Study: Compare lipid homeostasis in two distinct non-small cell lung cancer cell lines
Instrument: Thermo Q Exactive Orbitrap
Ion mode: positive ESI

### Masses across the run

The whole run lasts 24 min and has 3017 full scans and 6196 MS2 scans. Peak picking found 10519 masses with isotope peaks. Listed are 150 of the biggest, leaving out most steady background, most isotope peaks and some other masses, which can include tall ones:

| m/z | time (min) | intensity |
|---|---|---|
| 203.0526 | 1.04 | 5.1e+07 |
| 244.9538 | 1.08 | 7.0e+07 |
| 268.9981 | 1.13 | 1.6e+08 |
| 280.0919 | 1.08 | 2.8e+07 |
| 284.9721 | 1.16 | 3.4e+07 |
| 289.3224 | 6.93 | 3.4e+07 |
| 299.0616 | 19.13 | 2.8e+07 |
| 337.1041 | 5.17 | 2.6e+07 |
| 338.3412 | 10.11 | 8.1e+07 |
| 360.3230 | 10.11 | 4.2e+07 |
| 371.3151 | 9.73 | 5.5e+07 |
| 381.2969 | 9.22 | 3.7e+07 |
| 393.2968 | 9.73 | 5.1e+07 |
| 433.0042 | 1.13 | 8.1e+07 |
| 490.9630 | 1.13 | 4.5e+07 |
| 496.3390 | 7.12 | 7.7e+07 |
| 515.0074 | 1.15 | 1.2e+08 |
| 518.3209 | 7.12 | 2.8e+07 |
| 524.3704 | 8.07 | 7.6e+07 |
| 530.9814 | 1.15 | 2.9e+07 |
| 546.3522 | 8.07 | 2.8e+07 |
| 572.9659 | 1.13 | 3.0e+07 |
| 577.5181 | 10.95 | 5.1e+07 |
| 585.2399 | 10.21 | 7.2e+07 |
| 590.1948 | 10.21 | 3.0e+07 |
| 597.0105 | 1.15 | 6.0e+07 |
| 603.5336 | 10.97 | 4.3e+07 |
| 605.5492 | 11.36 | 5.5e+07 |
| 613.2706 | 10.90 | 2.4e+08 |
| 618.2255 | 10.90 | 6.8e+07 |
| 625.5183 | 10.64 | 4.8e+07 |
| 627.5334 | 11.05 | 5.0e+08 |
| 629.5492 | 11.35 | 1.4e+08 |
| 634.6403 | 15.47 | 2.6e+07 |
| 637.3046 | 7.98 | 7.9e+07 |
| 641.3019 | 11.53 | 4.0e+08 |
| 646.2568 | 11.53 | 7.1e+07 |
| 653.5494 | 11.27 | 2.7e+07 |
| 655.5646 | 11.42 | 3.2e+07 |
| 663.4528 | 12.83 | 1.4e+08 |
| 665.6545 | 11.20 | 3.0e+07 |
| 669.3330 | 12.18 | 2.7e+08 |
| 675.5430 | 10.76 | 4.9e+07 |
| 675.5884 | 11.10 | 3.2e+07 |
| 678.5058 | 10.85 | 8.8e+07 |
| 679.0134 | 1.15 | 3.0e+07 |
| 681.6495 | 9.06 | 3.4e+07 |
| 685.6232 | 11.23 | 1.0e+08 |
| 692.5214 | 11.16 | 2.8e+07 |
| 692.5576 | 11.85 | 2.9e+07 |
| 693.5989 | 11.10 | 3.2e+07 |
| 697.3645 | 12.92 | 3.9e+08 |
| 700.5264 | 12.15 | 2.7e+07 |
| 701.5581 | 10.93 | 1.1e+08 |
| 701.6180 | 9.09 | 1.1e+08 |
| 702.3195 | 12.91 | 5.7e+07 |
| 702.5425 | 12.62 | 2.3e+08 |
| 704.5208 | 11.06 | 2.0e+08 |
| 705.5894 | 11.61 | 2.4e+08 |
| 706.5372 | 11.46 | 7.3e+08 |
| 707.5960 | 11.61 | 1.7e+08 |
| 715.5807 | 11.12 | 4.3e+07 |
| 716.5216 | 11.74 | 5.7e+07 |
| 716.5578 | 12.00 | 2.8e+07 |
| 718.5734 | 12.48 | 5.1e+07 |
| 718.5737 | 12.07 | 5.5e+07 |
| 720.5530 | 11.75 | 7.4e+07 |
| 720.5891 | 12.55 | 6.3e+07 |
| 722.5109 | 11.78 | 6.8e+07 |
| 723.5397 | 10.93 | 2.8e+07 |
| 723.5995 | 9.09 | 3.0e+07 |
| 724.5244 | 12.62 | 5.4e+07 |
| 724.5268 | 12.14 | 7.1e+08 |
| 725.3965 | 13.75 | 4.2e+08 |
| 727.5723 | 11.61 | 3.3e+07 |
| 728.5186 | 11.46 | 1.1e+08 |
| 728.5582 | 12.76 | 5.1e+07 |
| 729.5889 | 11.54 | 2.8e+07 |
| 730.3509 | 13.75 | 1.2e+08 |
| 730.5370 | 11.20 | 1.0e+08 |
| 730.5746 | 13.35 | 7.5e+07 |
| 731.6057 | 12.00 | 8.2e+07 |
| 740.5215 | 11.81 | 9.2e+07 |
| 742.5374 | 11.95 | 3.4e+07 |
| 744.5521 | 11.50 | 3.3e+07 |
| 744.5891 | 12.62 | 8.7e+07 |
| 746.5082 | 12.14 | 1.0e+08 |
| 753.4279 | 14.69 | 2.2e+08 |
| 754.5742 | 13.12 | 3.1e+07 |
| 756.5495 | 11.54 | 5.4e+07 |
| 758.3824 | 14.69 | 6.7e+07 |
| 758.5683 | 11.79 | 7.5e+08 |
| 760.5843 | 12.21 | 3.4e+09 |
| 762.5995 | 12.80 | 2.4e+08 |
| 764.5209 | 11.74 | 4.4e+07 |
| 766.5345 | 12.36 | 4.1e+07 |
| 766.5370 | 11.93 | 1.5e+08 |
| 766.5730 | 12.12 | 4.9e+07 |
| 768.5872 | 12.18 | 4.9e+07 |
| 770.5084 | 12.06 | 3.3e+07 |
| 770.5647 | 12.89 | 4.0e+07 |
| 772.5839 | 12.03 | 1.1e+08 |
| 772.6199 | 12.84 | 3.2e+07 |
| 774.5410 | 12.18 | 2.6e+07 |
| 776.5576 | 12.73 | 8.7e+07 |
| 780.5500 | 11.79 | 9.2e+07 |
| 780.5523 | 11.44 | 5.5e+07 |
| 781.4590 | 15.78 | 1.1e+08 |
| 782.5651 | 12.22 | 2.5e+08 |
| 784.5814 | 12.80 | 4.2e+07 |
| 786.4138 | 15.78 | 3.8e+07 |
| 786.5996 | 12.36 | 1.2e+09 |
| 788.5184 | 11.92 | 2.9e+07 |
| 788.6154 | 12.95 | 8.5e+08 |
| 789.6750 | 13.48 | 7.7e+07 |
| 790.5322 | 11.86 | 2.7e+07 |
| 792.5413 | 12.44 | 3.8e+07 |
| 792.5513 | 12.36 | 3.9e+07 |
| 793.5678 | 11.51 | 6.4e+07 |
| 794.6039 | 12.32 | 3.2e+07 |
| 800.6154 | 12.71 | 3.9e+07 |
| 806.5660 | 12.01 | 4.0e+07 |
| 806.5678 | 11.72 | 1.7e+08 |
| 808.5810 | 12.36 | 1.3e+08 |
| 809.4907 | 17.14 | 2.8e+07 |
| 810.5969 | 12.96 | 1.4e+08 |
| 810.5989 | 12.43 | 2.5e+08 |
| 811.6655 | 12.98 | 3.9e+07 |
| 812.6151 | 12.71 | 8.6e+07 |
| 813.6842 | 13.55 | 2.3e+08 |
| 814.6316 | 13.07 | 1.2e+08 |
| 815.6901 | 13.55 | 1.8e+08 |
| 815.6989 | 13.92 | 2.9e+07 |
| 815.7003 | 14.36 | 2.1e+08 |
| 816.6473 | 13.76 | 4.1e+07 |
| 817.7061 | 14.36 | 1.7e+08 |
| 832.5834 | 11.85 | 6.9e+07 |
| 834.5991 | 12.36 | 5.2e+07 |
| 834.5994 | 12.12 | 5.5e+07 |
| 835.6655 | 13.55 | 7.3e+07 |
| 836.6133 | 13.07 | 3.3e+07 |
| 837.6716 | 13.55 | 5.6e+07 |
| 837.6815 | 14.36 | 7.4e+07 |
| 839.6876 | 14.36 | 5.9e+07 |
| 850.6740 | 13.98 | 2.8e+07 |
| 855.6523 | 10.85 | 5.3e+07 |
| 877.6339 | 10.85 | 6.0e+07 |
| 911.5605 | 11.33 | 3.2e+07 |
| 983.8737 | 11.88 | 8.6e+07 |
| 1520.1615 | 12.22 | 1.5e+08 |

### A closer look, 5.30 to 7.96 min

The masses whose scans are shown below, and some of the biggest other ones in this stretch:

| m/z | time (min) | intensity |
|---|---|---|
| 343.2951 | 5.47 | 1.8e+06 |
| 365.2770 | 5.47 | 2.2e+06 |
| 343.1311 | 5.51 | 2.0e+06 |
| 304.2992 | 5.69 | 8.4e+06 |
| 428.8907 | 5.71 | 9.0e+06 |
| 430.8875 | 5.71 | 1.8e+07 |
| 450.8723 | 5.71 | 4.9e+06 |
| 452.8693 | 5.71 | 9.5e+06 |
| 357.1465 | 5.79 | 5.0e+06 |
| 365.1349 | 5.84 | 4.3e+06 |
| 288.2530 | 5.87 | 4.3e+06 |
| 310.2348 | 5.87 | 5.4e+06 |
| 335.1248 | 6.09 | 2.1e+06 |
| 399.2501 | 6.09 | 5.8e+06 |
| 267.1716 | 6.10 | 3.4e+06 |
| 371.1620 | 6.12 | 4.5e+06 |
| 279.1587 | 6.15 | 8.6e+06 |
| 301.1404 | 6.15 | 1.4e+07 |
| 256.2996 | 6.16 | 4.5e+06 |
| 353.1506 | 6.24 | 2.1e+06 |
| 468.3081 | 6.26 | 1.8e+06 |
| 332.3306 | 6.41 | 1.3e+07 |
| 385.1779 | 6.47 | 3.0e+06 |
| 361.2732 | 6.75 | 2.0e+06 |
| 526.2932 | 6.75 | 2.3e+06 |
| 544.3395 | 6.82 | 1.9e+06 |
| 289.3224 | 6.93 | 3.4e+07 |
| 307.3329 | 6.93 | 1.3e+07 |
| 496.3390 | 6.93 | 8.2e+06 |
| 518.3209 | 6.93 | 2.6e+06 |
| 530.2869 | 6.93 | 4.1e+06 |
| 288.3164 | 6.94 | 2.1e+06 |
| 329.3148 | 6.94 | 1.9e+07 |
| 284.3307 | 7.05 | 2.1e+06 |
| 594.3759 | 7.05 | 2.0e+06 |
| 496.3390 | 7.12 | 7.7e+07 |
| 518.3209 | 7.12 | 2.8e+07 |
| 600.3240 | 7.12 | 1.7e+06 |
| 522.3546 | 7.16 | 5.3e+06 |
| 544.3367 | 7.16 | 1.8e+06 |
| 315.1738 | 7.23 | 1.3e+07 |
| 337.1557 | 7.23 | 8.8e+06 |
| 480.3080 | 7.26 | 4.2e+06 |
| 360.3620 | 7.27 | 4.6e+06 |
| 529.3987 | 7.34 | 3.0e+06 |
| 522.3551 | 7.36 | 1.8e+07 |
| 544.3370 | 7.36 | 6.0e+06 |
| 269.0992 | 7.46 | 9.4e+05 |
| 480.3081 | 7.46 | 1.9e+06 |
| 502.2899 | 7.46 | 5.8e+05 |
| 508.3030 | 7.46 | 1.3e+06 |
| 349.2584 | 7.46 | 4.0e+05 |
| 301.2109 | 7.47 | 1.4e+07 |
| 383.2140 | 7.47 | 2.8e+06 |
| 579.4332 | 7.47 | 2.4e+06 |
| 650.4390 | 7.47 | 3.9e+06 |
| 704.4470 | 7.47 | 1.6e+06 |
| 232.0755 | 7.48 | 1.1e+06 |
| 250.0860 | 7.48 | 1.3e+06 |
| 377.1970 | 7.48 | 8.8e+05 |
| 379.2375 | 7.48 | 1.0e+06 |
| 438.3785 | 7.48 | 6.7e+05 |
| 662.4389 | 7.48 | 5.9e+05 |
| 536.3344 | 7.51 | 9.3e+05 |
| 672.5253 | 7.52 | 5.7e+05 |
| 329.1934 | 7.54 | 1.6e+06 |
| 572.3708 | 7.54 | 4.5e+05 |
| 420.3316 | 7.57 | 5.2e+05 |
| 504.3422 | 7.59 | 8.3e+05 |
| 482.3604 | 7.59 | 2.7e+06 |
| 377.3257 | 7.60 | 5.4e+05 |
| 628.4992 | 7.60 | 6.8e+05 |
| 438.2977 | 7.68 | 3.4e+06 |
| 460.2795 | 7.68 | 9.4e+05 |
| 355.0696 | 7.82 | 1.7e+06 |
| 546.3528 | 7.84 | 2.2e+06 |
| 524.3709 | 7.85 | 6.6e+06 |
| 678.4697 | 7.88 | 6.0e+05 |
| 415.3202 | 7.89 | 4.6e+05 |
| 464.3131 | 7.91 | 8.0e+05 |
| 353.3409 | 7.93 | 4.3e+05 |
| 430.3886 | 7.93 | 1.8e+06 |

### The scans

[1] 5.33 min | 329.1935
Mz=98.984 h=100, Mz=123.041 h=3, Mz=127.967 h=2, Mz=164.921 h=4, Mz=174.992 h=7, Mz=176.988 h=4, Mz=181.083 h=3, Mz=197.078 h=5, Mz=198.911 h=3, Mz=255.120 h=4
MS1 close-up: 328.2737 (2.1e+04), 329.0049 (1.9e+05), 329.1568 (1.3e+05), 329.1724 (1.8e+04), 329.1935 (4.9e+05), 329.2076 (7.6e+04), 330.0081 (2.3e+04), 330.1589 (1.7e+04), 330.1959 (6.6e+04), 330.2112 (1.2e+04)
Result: Formula candidates: C15H30NaO6+ 0.14.

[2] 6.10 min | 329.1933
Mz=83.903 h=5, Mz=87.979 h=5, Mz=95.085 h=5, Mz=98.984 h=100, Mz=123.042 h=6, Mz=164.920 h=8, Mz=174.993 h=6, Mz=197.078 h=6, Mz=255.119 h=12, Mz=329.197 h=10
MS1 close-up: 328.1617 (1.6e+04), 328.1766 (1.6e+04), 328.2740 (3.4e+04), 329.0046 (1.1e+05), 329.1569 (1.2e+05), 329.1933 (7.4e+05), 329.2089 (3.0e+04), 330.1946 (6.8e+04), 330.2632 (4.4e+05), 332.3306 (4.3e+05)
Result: Low-mass fragments fit 95.085 C7H11+. Formula candidates: C15H30NaO6+ 0.24.

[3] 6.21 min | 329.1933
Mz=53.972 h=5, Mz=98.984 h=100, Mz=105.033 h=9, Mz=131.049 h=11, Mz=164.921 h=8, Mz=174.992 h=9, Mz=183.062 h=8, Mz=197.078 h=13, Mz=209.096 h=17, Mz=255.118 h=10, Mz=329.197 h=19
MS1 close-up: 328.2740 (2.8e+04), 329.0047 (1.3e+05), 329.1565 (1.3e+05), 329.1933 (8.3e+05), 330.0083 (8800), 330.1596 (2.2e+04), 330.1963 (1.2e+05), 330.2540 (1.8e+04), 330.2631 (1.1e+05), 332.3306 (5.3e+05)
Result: Formula candidates: C15H30NaO6+ 0.19.

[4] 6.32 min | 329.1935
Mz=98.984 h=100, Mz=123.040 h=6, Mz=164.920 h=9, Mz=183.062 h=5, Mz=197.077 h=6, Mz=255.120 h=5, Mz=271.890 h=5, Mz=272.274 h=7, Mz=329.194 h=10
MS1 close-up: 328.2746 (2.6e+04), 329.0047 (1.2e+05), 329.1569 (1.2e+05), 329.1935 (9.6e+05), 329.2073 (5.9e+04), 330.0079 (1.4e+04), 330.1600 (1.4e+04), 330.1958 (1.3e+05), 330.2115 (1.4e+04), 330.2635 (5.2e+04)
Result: Formula candidates: C15H30NaO6+ 0.10.

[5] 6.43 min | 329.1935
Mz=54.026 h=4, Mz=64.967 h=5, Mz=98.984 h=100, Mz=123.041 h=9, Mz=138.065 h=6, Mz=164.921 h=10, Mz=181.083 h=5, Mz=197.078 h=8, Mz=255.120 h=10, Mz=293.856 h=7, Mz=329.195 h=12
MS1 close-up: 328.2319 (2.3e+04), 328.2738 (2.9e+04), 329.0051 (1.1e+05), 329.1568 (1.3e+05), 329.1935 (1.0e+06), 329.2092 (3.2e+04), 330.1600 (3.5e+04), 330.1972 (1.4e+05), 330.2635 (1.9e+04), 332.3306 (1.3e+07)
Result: Low-mass fragments fit 138.065 C6H8N3O+. Formula candidates: C15H30NaO6+ 0.26.

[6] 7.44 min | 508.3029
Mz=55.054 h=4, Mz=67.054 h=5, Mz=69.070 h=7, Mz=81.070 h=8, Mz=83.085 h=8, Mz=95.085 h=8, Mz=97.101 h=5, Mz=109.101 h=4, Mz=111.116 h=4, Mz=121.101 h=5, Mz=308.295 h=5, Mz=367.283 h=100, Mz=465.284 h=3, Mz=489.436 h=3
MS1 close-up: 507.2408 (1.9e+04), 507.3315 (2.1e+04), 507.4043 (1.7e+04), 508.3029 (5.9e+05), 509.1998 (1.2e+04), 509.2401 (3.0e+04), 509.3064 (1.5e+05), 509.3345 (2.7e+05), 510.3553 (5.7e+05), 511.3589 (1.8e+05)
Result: The ion is C24H47NO8P+. Confidence 1.00. Class: Glycerophospholipids.
Assigned peaks: 367.283 = C22H39O4+ | 308.295 = C20H38NO+ | 121.101 = C9H13+ | 111.116 = C8H15+ | 97.101 = C7H13+ | 95.085 = C7H11+ | 83.085 = C6H11+ | 81.070 = C6H9+ | 69.070 = C5H9+ | 67.054 = C5H7+ | 55.054 = C4H7+

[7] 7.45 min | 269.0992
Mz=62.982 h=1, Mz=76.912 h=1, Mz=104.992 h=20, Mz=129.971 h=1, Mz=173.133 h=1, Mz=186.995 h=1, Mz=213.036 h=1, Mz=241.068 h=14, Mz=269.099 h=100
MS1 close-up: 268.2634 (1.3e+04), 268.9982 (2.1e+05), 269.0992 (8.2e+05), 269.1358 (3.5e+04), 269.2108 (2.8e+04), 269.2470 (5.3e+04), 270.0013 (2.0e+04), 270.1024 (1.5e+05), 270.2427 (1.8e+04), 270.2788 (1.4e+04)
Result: Best ion formula, uncertain: C17H17OS+. This spectrum alone may not be enough to confirm it.

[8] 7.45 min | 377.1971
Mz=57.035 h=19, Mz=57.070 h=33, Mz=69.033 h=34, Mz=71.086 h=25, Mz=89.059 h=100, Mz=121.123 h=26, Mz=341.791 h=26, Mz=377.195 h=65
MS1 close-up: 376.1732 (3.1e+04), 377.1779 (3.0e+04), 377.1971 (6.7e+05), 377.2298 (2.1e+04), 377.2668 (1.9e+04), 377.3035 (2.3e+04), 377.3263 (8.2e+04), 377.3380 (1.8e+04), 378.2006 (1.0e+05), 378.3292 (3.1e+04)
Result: Low-mass fragments fit 89.059 C4H9O2+, 71.086 C5H11+, 69.033 C4H5O+, 57.070 C4H9+. Formula candidates: C22H25N4O2+ 0.39.

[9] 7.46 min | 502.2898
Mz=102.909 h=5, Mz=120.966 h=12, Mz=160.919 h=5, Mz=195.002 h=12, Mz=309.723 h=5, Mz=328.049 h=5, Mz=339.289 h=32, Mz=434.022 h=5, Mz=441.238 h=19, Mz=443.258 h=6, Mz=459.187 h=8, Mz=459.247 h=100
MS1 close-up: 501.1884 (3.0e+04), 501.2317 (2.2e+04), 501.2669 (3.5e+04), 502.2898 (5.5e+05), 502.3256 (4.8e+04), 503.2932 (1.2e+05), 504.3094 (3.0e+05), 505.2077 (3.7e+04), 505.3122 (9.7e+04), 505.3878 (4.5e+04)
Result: C23H46NO7P, seen as [M+Na]+: LPE 18:1. Class: lysophosphatidylethanolamine.
Assigned peaks: 459.247 = C21H41NaO7P+ | 441.238 = C21H39NaO6P+ | 339.289 = C21H39O3+ | 195.002 = C3H9NaO6P+

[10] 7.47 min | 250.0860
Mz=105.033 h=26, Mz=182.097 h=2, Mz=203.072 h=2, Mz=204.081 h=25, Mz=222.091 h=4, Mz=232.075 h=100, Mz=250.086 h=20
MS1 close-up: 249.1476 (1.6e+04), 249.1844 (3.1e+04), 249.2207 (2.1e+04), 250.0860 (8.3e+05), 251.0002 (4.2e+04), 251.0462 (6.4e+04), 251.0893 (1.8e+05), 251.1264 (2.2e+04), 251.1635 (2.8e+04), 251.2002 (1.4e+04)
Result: The ion is C16H12NO2+. Confidence 1.00.
Assigned peaks: 250.086 = C16H12NO2+ precursor | 232.075 = C16H10NO+ | 222.091 = C15H12NO+ | 204.081 = C15H10N+ | 105.033 = C7H5O+

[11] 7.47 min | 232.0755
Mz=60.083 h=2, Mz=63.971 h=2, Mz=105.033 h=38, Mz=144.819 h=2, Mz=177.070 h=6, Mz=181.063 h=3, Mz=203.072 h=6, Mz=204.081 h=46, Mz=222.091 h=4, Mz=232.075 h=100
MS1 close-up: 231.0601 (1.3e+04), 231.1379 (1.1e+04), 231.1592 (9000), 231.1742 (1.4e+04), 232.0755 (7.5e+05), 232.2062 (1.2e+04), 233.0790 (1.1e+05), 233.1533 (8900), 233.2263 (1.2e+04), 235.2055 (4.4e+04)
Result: Appears at about the same time as scan 10, which has this ion among its fragments, so it may be a piece formed before the scan. From this scan alone: The ion is C16H10NO+. Confidence 1.00. Class: Benzene and substituted derivatives.
Assigned peaks: 232.075 = C16H10NO+ precursor | 204.081 = C15H10N+ | 203.072 = C15H9N+• | 177.070 = C14H9+ | 105.033 = C7H5O+

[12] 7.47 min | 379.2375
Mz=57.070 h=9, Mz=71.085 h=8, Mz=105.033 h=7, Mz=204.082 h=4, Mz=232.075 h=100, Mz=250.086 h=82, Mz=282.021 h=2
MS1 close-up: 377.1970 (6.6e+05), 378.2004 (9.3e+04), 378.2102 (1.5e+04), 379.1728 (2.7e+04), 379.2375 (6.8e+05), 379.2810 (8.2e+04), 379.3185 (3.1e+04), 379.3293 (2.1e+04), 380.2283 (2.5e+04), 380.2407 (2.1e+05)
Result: [M+NH4]+ of C24H27NO2: Octocrylene, CCCCC(CC)COC(=O)C(C#N)=C(c1ccccc1)c1ccccc1. Some main peaks are unassigned, so the spectrum may be mixed.

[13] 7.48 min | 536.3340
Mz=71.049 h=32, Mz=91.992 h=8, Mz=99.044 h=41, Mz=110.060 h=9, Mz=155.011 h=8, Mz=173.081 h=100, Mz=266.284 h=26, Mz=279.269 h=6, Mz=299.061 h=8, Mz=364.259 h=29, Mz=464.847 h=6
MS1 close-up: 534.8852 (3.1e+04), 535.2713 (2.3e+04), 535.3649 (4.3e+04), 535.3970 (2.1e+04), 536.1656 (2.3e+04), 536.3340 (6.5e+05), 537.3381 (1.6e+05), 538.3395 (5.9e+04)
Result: The ion is C26H51NO8P+. Confidence 0.98. Class: Glycerophospholipids.
Assigned peaks: 364.259 = C18H39NO4P+ | 266.284 = C18H36N+ | 173.081 = C8H13O4+ | 155.011 = C3H8O5P+ | 110.060 = C6H8NO+ | 99.044 = C5H7O2+ | 71.049 = C4H7O+

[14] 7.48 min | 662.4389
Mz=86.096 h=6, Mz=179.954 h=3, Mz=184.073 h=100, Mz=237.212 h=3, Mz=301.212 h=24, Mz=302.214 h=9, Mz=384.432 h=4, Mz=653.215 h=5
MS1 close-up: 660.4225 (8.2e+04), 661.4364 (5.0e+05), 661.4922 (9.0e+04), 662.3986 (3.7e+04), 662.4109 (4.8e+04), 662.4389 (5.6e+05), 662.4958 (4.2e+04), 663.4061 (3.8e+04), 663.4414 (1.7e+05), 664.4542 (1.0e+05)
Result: C34H65NO9P+; most likely C34H66NO10P as [M+H-H2O]+. No structure assigned. Confidence 0.72.
Assigned peaks: 184.073 = C5H15NO4P+ | 86.096 = C5H12N+

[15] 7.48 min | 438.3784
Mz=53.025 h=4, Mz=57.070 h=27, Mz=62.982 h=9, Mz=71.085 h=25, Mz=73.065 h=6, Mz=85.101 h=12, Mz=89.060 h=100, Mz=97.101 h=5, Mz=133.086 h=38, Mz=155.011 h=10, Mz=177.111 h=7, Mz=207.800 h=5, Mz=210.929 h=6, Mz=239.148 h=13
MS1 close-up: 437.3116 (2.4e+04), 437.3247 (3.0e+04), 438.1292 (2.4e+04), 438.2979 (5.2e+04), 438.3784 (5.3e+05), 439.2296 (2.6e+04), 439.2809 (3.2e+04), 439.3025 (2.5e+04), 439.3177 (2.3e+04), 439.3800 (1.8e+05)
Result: C23H52NO6+; most likely C23H48O6 as [M+NH4]+. No structure assigned. Confidence 0.95. Class: Organooxygen compounds.
Assigned peaks: 239.148 = C10H23O6+ | 97.101 = C7H13+ | 85.101 = C6H13+ | 73.065 = C4H9O+ | 71.085 = C5H11+ | 57.070 = C4H9+

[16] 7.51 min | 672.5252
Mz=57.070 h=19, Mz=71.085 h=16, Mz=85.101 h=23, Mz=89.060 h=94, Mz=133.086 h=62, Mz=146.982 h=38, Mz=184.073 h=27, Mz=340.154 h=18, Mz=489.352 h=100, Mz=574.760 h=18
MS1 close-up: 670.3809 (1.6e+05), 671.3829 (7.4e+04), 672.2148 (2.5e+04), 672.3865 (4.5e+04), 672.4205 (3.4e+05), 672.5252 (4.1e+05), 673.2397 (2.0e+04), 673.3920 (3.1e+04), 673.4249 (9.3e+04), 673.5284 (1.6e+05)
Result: C34H74NO11+; most likely C34H70O11 as [M+NH4]+. No structure assigned. Confidence 0.71.
Chance of each structure for C34H70O11 [M+NH4]+: 0.17 CCCCCCCCCCCCCCOCCOCCOCCOCCOCCOCCOCCOCCOCCOCCO | 0.83 not listed
Assigned peaks: 133.086 = C6H13O3+ | 89.060 = C4H9O2+ | 85.101 = C6H13+ | 71.085 = C5H11+ | 57.070 = C4H9+

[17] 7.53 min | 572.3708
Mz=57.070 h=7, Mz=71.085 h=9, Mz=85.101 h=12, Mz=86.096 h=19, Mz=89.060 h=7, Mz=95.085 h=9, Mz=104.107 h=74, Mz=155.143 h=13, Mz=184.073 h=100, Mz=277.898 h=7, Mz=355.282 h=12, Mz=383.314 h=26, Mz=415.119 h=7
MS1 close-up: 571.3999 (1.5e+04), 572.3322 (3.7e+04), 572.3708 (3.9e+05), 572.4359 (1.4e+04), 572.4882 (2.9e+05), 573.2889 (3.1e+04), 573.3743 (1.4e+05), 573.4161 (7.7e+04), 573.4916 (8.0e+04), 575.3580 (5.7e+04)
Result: LPC 22:4, C30H54NO7P, [M+H]+; lysophosphatidylcholine by its class-specific fragments.
Assigned peaks: 383.314 = C23H43O4+ | 355.282 = C21H39O4+ | 184.073 = C5H15NO4P+ | 155.143 = C10H19O+ | 104.107 = C5H14NO+ | 95.085 = C7H11+ | 86.096 = C5H12N+ | 85.101 = C6H13+ | 71.085 = C5H11+ | 57.070 = C4H9+

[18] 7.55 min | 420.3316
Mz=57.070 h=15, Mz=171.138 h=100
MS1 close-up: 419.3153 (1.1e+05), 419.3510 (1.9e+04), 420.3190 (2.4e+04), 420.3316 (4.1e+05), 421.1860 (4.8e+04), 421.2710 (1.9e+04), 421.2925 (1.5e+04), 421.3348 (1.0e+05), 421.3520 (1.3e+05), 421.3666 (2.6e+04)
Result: C22H46NO6+; most likely C22H42O6 as [M+NH4]+. No structure assigned. Confidence 0.85.
Assigned peaks: 171.138 = C10H19O2+ | 57.070 = C4H9+

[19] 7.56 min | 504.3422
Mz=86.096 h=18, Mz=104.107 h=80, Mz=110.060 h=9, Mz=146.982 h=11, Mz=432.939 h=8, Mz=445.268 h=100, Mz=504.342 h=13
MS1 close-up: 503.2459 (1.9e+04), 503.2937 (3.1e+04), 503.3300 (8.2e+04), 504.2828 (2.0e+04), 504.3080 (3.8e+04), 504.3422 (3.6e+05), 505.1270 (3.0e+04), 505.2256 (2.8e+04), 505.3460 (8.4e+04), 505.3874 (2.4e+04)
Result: Tentatively the lipid LPC O-16:0 (C24H52NO6P, [M+Na]+). Confidence 0.64.
Assigned peaks: 504.342 = C24H52NNaO6P+ precursor | 445.268 = C21H43NaO6P+ | 146.982 = C2H5NaO4P+ | 110.060 = C6H8NO+ | 104.107 = C5H14NO+ | 86.096 = C5H12N+

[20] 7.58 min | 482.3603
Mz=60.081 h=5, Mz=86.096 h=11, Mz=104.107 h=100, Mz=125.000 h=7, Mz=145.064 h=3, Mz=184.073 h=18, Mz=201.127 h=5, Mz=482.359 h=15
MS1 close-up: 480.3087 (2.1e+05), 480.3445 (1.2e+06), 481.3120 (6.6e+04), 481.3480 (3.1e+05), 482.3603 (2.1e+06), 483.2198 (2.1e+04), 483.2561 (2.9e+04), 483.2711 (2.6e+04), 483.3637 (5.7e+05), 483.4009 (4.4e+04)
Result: Appears at about the same time as scan 19, and the two masses fit one molecule, C24H52NO6P, as [M+Na]+ there and [M+H]+ here. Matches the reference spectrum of LPC O-16:0: C24H52NO6P, ion [M+H]+. (ether lysophosphatidylcholine).
Assigned peaks: 482.359 = C24H53NO6P+ precursor | 184.073 = C5H15NO4P+ | 125.000 = C2H6O4P+ | 104.107 = C5H14NO+ | 86.096 = C5H12N+ | 60.081 = C3H10N+

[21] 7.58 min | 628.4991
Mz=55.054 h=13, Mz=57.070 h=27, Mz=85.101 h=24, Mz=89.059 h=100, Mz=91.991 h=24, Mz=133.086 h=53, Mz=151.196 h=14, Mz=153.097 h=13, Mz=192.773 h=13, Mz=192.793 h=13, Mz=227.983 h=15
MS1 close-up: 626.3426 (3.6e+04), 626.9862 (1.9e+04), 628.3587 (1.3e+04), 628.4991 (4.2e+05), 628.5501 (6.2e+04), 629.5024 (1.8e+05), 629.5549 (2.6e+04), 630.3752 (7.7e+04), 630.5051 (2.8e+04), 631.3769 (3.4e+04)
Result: C32H70NO10+; most likely C32H66O10 as [M+NH4]+. No structure assigned. Confidence 0.75.
Chance of each structure for C32H66O10 [M+NH4]+: 0.43 CCCCCCCCCCCCCCOCCOCCOCCOCCOCCOCCOCCOCCOCCO | 0.57 not listed
Assigned peaks: 133.086 = C6H13O3+ | 89.059 = C4H9O2+ | 85.101 = C6H13+ | 57.070 = C4H9+ | 55.054 = C4H7+

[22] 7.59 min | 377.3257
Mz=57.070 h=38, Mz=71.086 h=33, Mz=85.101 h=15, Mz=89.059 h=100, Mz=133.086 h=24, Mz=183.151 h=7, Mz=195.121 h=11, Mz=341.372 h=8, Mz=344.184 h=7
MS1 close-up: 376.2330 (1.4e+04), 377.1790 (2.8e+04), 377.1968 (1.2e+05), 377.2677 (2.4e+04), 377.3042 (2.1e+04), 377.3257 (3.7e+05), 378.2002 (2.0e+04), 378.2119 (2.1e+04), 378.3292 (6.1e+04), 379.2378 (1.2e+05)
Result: [M+H]+ of C21H44O5; a weak lead is 2-[2-[2-(2-tridecoxyethoxy)ethoxy]ethoxy]ethanol, CCCCCCCCCCCCCOCCOCCOCCOCCO or something close to it. Confidence 0.52. Class: Organooxygen compounds.
Chance of each structure for C21H44O5 [M+H]+: 0.35 2-[2-[2-(2-tridecoxyethoxy)ethoxy]ethoxy]ethanol, CCCCCCCCCCCCCOCCOCCOCCOCCO | 0.65 not listed
Assigned peaks: 85.101 = C6H13+ | 71.086 = C5H11+ | 57.070 = C4H9+

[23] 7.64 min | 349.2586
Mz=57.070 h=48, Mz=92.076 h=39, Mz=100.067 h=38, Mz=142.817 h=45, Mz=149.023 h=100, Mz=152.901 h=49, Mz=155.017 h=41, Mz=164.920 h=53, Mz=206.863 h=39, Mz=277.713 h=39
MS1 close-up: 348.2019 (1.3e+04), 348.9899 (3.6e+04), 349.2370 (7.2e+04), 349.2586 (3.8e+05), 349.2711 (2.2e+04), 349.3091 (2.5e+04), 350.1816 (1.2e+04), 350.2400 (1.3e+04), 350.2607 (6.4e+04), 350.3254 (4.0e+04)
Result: Best ion formula, uncertain: C18H37O6+. A better scan would help confirm this. Some main peaks are unassigned, so the spectrum may be mixed.

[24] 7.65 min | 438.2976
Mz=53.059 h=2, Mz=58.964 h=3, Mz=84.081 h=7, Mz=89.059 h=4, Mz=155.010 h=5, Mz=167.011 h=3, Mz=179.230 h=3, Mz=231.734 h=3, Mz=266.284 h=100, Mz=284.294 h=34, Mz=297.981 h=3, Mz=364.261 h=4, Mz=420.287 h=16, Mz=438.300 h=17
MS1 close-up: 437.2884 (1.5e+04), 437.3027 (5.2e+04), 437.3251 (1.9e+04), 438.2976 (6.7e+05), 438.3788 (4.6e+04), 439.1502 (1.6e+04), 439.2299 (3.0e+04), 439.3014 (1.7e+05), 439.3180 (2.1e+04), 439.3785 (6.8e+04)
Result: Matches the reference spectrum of LPE O-16:1: C21H44NO6P, ion [M+H]+. (ether lysophosphatidylethanolamine).
Assigned peaks: 438.300 = C21H45NO6P+ precursor | 420.287 = C21H43NO5P+ | 364.261 = C18H39NO4P+ | 284.294 = C18H38NO+ | 266.284 = C18H36N+ | 155.010 = C3H8O5P+ | 84.081 = C5H10N+

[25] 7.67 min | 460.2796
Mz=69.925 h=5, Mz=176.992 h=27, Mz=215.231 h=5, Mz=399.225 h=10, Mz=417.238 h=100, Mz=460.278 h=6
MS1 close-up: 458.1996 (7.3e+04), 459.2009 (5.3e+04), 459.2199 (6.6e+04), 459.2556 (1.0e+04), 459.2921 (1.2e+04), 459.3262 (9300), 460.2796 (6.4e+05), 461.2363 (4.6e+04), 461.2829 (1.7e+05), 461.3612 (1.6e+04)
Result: Appears at about the same time as scan 24, and the two masses fit one molecule, C21H44NO6P, as [M+H]+ there and [M+Na]+ here. Probably LPE O-16:1, C21H44NO6P, as [M+Na]+. Confidence 0.73.
Assigned peaks: 460.278 = C21H44NNaO6P+ precursor | 417.238 = C19H39NaO6P+ | 399.225 = C19H37NaO5P+ | 176.992 = C3H7NaO5P+

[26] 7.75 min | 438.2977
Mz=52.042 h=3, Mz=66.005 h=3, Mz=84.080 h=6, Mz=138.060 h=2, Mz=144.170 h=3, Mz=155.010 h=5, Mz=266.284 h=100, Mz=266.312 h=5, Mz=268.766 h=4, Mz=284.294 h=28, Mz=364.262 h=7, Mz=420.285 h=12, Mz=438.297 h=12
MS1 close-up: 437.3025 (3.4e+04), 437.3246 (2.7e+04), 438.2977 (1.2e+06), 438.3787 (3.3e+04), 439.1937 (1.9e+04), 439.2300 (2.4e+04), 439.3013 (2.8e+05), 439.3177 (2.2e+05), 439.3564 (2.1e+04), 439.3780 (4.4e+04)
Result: C21H44NO6P, seen as [M+H]+: LPE O-16:1. The chain is known only by its carbons and double bonds. Compound class: ether lysophosphatidylethanolamine.
Assigned peaks: 438.297 = C21H45NO6P+ precursor | 420.285 = C21H43NO5P+ | 364.262 = C18H39NO4P+ | 284.294 = C18H38NO+ | 266.284 = C18H36N+ | 155.010 = C3H8O5P+ | 84.080 = C5H10N+

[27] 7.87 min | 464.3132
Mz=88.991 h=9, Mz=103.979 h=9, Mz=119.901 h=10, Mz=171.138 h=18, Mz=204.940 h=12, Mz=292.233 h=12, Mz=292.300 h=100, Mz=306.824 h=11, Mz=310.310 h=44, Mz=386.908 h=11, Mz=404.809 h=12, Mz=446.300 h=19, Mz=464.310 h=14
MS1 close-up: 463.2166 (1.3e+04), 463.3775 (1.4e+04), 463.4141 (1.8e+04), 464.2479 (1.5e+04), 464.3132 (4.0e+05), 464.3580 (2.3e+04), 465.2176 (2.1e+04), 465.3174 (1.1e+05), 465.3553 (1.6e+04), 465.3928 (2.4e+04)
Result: Tentatively the lipid LPE O-18:2 (C23H46NO6P, [M+H]+). A better scan would help confirm this. Confidence 0.55.
Assigned peaks: 464.310 = C23H47NO6P+ precursor | 310.310 = C20H40NO+ | 292.300 = C20H38N+ | 171.138 = C10H19O2+

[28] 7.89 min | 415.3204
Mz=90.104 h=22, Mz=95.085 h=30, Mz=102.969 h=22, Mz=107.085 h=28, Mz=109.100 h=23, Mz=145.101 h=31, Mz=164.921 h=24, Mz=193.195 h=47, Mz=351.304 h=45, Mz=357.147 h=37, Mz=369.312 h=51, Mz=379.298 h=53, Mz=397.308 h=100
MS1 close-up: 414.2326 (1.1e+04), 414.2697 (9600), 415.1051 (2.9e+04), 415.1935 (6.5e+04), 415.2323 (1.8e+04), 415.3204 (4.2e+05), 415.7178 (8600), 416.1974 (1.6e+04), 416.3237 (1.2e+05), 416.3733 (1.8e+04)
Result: The ion is C27H43O3+. Confidence 0.98. Class: Steroids and steroid derivatives.
Assigned peaks: 397.308 = C27H41O2+ | 379.298 = C27H39O+ | 351.304 = C26H39+ | 193.195 = C14H25+ | 145.101 = C11H13+ | 109.100 = C8H13+ | 107.085 = C8H11+ | 95.085 = C7H11+

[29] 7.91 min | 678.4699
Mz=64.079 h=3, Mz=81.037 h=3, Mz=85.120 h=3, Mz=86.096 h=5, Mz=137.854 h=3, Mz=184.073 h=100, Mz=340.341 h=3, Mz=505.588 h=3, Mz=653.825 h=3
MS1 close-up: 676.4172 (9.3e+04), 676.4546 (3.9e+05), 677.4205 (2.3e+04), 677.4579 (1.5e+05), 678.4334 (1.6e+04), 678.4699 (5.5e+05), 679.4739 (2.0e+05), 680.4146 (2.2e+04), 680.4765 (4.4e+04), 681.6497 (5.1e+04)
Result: Best ion formula, uncertain: C35H69NO9P+. Confidence 0.71. Class: Glycerophospholipids.
Assigned peaks: 184.073 = C5H15NO4P+ | 86.096 = C5H12N+

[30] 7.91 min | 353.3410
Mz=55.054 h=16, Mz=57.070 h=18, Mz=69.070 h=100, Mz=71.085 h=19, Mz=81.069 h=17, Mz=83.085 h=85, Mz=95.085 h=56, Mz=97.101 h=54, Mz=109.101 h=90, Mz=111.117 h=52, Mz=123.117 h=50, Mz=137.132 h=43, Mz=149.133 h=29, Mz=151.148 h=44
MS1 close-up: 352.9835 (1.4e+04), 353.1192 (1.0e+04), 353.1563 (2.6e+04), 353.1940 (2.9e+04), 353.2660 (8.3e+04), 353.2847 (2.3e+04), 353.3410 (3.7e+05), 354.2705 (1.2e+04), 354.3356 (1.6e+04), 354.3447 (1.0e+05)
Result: C23H45O2+; most likely C23H44O2 as [M+H]+. No structure assigned. Confidence 0.87.
Assigned peaks: 151.148 = C11H19+ | 149.133 = C11H17+ | 137.132 = C10H17+ | 123.117 = C9H15+ | 111.117 = C8H15+ | 109.101 = C8H13+ | 97.101 = C7H13+ | 95.085 = C7H11+ | 83.085 = C6H11+ | 81.069 = C6H9+ | 71.085 = C5H11+ | 69.070 = C5H9+ | 57.070 = C4H9+ | 55.054 = C4H7+

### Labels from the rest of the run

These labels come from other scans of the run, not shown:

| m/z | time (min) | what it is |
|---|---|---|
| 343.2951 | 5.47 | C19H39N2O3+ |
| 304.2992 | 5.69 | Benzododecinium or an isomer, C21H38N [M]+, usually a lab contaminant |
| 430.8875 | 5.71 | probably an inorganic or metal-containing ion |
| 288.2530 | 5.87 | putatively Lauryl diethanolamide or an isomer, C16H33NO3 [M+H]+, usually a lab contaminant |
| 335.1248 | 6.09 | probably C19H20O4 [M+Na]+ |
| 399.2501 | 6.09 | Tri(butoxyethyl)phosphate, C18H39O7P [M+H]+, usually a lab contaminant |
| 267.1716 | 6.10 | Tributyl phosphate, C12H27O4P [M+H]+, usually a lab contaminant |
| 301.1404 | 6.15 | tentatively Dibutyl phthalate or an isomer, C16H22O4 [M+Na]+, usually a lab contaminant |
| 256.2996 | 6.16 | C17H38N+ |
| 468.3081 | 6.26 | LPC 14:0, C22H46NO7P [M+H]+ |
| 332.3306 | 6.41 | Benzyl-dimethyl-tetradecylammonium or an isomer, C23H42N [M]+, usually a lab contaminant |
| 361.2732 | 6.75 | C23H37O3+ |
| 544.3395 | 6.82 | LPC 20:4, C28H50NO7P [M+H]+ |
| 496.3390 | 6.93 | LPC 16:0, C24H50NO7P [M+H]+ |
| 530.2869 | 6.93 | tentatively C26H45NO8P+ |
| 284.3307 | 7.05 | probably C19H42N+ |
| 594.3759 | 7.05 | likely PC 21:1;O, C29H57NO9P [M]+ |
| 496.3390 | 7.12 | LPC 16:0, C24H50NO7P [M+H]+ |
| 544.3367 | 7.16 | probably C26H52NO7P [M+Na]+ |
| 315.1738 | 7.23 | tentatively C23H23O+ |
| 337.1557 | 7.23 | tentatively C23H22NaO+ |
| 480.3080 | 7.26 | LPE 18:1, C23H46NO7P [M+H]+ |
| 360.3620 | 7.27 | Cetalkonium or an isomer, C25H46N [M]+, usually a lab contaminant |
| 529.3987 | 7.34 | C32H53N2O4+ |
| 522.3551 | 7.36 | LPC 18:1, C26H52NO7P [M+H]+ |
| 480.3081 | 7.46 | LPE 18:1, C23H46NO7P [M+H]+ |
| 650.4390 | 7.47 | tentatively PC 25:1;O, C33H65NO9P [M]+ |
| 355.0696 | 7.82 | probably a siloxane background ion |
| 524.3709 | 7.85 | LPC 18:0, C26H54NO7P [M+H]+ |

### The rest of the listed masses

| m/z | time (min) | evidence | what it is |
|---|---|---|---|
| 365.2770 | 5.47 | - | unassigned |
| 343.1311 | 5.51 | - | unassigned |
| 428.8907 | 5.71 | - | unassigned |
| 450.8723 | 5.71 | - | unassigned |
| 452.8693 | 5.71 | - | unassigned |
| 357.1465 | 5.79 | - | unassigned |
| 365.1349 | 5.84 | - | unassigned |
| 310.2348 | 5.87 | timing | probably [M+Na]+ of the molecule that gives 288.2530 (putatively Lauryl diethanolamide or an isomer), usually a lab contaminant |
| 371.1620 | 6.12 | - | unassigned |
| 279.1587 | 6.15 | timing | probably [M+H]+ of the molecule that gives 301.1404 (tentatively Dibutyl phthalate or an isomer), usually a lab contaminant |
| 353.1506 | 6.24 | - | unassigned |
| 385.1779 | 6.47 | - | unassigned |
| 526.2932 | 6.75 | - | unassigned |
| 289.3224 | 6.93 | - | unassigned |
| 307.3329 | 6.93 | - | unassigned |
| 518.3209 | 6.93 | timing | probably [M+Na]+ of the molecule that gives 496.3390 (LPC 16:0) |
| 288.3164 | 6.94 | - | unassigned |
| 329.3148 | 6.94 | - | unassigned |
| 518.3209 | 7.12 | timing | probably [M+Na]+ of the molecule that gives 496.3390 (LPC 16:0) |
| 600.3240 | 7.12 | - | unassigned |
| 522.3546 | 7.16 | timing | probably [M+H]+ of the molecule that gives 544.3367 (C26H52NO7P) |
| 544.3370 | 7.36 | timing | probably [M+Na]+ of the molecule that gives 522.3551 (LPC 18:1) |
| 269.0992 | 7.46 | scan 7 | tentatively C17H17OS+ |
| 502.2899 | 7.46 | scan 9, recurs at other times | putatively LPE 18:1, C23H46NO7P [M+Na]+ (perhaps background, or a peak's tail) |
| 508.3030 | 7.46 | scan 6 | C24H47NO8P+ |
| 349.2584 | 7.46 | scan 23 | tentatively C18H37O6+ (the spectrum may be mixed) |
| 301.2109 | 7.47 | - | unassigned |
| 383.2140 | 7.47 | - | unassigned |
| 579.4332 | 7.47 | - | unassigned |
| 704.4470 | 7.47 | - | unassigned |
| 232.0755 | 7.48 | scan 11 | C16H10NO+ |
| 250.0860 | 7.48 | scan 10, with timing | C16H12NO2+, probably an in-source fragment of the molecule that gives 379.2375 (likely Octocrylene), usually a lab contaminant |
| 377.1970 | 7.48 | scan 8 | unassigned |
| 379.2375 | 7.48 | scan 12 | likely Octocrylene, C24H27NO2 [M+NH4]+ (the spectrum may be mixed), usually a lab contaminant |
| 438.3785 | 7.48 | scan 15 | probably C23H48O6 [M+NH4]+ |
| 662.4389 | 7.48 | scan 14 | probably C34H66NO10P [M+H-H2O]+ |
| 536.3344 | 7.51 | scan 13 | C26H51NO8P+ |
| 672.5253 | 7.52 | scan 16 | probably C34H70O11 [M+NH4]+ |
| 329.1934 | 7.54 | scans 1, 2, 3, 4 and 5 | unassigned |
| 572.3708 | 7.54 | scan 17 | LPC 22:4, C30H54NO7P [M+H]+ |
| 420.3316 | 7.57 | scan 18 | probably C22H42O6 [M+NH4]+ |
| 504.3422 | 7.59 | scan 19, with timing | probably [M+Na]+ of the molecule that gives 482.3604 (putatively LPC O-16:0) |
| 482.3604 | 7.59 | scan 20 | putatively LPC O-16:0, C24H52NO6P [M+H]+ |
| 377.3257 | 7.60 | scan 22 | tentatively 2-[2-[2-(2-tridecoxyethoxy)ethoxy]ethoxy]ethanol or an isomer, C21H44O5 [M+H]+, usually a lab contaminant |
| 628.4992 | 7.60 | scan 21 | probably C32H66O10 [M+NH4]+ |
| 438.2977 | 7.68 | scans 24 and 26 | putatively LPE O-16:1, C21H44NO6P [M+H]+ |
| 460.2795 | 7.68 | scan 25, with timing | probably [M+Na]+ of the molecule that gives 438.2977 (putatively LPE O-16:1) |
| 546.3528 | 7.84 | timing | probably [M+Na]+ of the molecule that gives 524.3709 (LPC 18:0) |
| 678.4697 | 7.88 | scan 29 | tentatively C35H69NO9P+ |
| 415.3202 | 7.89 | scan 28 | C27H43O3+ |
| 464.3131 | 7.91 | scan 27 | tentatively LPE O-18:2, C23H46NO6P [M+H]+ |
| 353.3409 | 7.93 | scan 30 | probably C23H44O2 [M+H]+ |
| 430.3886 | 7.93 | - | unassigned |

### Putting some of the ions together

- At 5.87 min, 2 masses probably come from one molecule, putatively Lauryl diethanolamide or an isomer (C16H33NO3), usually a lab contaminant: 288.2530 [M+H]+ and 310.2348 [M+Na]+.
- At 6.15 min, 2 masses probably come from one molecule, tentatively Dibutyl phthalate or an isomer (C16H22O4), usually a lab contaminant: 301.1404 [M+Na]+ and 279.1587 [M+H]+.
- At 6.93 min, 2 masses probably come from one molecule, LPC 16:0 (C24H50NO7P): 496.3390 [M+H]+ and 518.3209 [M+Na]+.
- At 7.12 min, 2 masses probably come from one molecule, LPC 16:0 (C24H50NO7P): 496.3390 [M+H]+ and 518.3209 [M+Na]+.
- At 7.16 min, 2 masses probably come from one molecule, C26H52NO7P: 544.3367 [M+Na]+ and 522.3546 [M+H]+.
- At 7.36 min, 2 masses probably come from one molecule, LPC 18:1 (C26H52NO7P): 522.3551 [M+H]+ and 544.3370 [M+Na]+.
- At 7.48 min, 2 masses probably come from one molecule, likely Octocrylene (C24H27NO2), usually a lab contaminant: 379.2375 [M+NH4]+ and 250.0860 fragment.
- At 7.59 min, 2 masses probably come from one molecule, putatively LPC O-16:0 (C24H52NO6P): 482.3604 [M+H]+ and 504.3422 [M+Na]+.
- At 7.68 min, 2 masses probably come from one molecule, putatively LPE O-16:1 (C21H44NO6P): 438.2977 [M+H]+ and 460.2795 [M+Na]+.
- At 7.85 min, 2 masses probably come from one molecule, LPC 18:0 (C26H54NO7P): 524.3709 [M+H]+ and 546.3528 [M+Na]+.